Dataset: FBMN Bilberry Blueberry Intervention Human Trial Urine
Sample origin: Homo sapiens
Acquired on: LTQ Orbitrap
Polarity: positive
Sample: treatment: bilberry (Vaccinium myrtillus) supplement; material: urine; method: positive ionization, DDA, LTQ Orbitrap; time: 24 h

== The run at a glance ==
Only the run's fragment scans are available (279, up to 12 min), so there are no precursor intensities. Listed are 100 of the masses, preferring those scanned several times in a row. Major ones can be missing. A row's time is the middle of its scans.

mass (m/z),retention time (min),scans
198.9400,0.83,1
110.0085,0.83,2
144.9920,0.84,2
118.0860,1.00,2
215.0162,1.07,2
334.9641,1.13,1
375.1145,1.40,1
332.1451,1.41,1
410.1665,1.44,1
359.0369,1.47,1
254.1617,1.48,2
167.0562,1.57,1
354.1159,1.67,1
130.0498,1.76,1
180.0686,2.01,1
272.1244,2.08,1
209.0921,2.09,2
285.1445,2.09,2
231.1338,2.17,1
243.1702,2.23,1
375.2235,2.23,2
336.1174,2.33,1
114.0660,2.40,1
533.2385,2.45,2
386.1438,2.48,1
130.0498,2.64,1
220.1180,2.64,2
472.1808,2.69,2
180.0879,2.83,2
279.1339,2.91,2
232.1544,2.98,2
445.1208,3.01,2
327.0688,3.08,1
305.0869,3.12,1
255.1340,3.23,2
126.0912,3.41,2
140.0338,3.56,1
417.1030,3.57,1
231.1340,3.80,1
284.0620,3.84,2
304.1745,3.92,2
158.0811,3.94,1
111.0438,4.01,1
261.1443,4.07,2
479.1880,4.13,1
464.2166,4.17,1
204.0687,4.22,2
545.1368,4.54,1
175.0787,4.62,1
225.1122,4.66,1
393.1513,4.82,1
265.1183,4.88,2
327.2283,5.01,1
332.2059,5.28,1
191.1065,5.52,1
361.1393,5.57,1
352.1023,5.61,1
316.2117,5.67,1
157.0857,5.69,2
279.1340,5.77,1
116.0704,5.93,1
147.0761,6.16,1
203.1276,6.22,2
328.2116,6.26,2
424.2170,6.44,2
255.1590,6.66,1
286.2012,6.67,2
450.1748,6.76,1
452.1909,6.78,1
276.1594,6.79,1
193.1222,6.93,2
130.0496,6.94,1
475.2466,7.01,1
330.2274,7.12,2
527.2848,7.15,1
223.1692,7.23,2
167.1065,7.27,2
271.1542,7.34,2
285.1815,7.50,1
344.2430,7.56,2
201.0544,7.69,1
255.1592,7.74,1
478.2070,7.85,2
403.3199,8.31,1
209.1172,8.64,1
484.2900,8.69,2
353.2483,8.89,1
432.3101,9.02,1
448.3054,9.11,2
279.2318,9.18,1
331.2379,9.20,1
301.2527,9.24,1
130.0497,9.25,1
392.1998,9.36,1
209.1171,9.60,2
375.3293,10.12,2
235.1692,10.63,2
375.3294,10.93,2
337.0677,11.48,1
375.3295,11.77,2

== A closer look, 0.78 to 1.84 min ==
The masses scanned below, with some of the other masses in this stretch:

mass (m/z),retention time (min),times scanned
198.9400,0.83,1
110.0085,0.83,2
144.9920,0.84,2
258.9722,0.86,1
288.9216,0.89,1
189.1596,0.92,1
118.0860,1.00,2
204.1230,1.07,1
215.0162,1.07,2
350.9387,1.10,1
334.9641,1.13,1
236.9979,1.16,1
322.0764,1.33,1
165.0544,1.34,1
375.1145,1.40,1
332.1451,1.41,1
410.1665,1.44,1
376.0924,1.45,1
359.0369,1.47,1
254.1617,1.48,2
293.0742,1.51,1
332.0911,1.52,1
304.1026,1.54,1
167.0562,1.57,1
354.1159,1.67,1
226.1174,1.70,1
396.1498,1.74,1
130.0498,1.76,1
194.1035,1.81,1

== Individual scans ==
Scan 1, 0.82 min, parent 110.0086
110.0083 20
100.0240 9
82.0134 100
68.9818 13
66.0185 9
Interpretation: Reads as magnesium adduct ion (MgC3H4NO2+). Confidence 0.71.

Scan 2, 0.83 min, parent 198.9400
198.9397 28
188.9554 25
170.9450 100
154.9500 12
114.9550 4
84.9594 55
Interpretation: Likely inorganic or metal-containing ion. Confidence 0.80.

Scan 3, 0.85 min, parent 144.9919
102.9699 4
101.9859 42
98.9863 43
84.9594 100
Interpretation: Likely inorganic or metal-containing ion. Confidence 0.80.

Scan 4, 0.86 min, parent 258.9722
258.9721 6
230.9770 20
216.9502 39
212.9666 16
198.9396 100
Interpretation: Likely inorganic or metal-containing ion. Confidence 0.80.

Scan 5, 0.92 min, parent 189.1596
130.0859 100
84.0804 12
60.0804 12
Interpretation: Likely Nepsilon,nepsilon,nepsilon-trimethyllysine, C[N+](C)(C)CCCCC(N)C(=O)[O-] (C9H21N2O2, [M]+). Confidence 0.71.
Ranked candidates for C9H20N2O2 [M]+: Nepsilon,nepsilon,nepsilon-trimethyllysine, C[N+](C)(C)CCCCC(N)C(=O)[O-] (0.71); not listed (0.29)

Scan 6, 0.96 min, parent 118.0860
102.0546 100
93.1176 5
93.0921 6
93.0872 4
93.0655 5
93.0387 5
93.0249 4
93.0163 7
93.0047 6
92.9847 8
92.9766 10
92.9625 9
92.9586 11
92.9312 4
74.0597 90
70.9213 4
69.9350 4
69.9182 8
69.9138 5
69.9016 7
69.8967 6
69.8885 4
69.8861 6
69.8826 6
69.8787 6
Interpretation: Composition C5H12NO2+; not identified further. Confidence 0.99.

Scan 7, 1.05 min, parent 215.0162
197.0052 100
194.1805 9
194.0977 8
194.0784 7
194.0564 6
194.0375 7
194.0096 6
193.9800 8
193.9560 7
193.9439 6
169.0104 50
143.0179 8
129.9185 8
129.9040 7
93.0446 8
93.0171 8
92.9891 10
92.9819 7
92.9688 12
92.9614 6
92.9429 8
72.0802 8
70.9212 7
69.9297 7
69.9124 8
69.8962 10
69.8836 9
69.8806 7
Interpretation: Tentatively Citric acid, O=C(O)CC(O)(CC(=O)O)C(=O)O (C6H8O7, [M+Na]+). Confidence 0.56.
Ranked candidates for C6H8O7 [M+Na]+: Citric acid, O=C(O)CC(O)(CC(=O)O)C(=O)O (0.56); not listed (0.44)

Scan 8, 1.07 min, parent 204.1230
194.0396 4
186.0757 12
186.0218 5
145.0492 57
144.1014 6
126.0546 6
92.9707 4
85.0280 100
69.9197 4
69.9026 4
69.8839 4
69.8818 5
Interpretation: Fragment formulas: 145.0492 C6H9O4+, 85.0280 C4H5O2+. Composition C9H18NO4+; not identified further. Confidence 1.00.

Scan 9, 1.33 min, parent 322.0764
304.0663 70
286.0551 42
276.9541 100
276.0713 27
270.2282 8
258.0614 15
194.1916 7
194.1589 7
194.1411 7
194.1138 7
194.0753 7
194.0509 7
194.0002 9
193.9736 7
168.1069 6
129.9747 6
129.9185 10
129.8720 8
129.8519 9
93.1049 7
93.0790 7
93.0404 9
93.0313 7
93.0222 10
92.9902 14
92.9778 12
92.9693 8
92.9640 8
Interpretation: Tentative composition C11H16NO10+.

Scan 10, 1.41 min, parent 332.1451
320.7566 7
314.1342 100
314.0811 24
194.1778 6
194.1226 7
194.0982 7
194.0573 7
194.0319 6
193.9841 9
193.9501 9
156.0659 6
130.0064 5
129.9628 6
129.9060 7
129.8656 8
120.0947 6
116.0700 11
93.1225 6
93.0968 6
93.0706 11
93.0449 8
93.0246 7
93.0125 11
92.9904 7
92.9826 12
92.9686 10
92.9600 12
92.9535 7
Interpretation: Tentative composition C19H20F2NO2+. Confidence 0.71.
Ranked candidates for C19H19F2NO2 [M+H]+: Flazalone, CN1CCC(O)(c2ccc(F)cc2)C(C(=O)c2ccc(F)cc2)C1 (0.24); not listed (0.76)

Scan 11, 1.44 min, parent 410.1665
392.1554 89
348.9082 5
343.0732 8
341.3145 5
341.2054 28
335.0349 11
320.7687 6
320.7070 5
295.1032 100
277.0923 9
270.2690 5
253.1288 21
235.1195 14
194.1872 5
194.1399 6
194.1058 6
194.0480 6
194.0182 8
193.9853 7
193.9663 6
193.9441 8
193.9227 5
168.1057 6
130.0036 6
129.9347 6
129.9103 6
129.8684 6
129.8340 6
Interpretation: Tentatively Queuosine, N=c1nc(O)c2c(CNC3C=CC(O)C3O)cn(C3OC(CO)C(O)C3O)c2[nH]1 (C17H23N5O7, [M+H]+). Confidence 0.51.
Ranked candidates for C17H23N5O7 [M+H]+: Queuosine, N=c1nc(O)c2c(CNC3C=CC(O)C3O)cn(C3OC(CO)C(O)C3O)c2[nH]1 (0.51); NC1=NC(=O)C2C(CNC3C=CC(O)C3O)=CN(C3OC(CO)C(O)C3O)C2=N1 (0.06); not listed (0.43)

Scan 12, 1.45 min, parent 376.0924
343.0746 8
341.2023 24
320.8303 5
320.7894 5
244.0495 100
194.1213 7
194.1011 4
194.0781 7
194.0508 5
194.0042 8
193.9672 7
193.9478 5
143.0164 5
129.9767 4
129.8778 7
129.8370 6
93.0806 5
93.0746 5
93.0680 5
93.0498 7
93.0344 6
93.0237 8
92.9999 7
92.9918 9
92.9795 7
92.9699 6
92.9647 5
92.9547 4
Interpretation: Ranked ion formulas (unconfirmed): C18H16F2N3O2S+, score 0.13. Neutral losses: C5H8O4 to 244.0495.

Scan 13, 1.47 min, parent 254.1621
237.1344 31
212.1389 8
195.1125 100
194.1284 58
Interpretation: [M+H]+ of C11H19N5O2; a weak lead is Verpacamide A, NC(N)=NCCCC1NC(=O)C2CCCN2C1=O or something close to it. Confidence 0.58.

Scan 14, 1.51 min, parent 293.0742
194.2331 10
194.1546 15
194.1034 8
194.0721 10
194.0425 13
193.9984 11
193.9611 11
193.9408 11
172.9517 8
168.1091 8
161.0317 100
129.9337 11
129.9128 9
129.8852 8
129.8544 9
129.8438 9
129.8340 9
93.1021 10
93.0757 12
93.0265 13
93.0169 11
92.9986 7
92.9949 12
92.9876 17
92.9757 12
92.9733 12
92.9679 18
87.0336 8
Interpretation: Tentative composition C11H14N2NaO6+. Another ion of the same compound would help confirm this.

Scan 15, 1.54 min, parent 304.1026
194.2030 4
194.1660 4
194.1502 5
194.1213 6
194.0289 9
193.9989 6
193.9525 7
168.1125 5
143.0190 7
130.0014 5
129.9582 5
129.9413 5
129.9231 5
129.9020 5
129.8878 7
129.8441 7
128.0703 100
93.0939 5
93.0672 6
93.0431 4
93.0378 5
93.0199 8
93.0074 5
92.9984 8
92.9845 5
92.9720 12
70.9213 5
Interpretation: Fragment formulas: 194.0289 C5H8NO7+, 128.0703 C6H10NO2+. Tentative composition C12H18NO8+. Confidence 0.60.

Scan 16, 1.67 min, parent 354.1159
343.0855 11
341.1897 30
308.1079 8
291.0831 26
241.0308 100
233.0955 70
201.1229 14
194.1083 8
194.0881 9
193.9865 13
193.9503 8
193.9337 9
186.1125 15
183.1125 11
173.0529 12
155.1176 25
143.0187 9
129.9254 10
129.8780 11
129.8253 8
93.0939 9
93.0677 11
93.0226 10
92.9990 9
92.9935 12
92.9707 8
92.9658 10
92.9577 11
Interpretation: Unassigned.

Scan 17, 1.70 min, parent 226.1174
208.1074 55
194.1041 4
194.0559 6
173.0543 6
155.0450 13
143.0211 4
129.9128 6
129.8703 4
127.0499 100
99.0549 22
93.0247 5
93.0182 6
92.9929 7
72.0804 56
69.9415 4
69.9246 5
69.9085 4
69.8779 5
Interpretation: Neutral losses: H2O to 208.1074.

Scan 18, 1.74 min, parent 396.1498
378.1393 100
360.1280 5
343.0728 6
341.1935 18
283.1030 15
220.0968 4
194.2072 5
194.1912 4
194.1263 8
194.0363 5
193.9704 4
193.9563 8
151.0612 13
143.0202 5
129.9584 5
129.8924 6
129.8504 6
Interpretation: Neutral losses: H2O to 378.1393.

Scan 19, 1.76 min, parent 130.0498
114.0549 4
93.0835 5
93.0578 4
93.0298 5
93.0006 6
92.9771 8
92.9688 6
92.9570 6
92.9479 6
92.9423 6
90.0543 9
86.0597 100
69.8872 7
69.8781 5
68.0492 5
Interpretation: Peaks explained: 86.0597 C4H8NO+, 68.0492 C4H6N+. C5H8NO3+; most likely C5H7NO3 as [M+H]+. No structure assigned. Confidence 0.90.
Ranked candidates for C5H7NO3 [M+H]+: dimethadione, CC1(C)OC(=O)N=C1O (0.46); 1-Pyrroline-4-hydroxy-2-carboxylate, O=C(O)C1=NCC(O)C1 (0.06); not listed (0.48)

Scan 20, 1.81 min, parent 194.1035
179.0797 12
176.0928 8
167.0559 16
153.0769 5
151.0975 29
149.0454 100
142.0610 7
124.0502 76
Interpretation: C8H12N5O+; most likely C8H11N5O as [M+H]+. No structure assigned. Confidence 0.96. Class: Imidazopyrimidines.
Ranked candidates for C8H11N5O [M+H]+: 2-(dimethylamino)-3-methyl-7H-purin-6-one, CN(C)c1nc(=O)c2[nH]cnc2n1C (0.24); CN(C)c1nc(O)c2c(ncn2C)n1 (0.14); 2-(dimethylamino)-9-methyl-1H-purin-6-one, CN(C)c1nc2c(ncn2C)c(=O)[nH]1 (0.10); not listed (0.52)

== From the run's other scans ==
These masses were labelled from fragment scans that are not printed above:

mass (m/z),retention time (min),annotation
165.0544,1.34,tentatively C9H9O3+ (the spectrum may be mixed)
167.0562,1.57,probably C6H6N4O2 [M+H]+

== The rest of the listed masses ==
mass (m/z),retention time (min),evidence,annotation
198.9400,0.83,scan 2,probably an inorganic or metal-containing ion
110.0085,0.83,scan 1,probably a magnesium adduct ion
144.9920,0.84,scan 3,probably an inorganic or metal-containing ion
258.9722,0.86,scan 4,probably an inorganic or metal-containing ion
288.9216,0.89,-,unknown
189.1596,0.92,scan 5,"likely Nepsilon,nepsilon,nepsilon-trimethyllysine, C9H21N2O2 [M]+"
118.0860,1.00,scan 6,C5H12NO2+
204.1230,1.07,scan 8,C9H18NO4+
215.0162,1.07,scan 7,"tentatively Citric acid, C6H8O7 [M+Na]+"
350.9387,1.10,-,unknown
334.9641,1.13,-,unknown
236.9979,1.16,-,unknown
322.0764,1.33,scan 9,tentatively C11H16NO10+
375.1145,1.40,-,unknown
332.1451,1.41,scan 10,tentatively C19H20F2NO2+
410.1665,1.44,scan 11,"tentatively Queuosine, C17H23N5O7 [M+H]+"
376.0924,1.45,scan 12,unknown
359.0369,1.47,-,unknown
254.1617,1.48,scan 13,"tentatively Verpacamide A or an isomer, C11H19N5O2 [M+H]+"
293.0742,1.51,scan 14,tentatively C11H14N2NaO6+
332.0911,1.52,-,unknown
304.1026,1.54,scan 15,tentatively C12H18NO8+
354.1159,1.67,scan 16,unknown
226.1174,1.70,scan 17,unknown
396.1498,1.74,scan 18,unknown
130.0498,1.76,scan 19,probably C5H7NO3 [M+H]+
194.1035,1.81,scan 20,probably C8H11N5O [M+H]+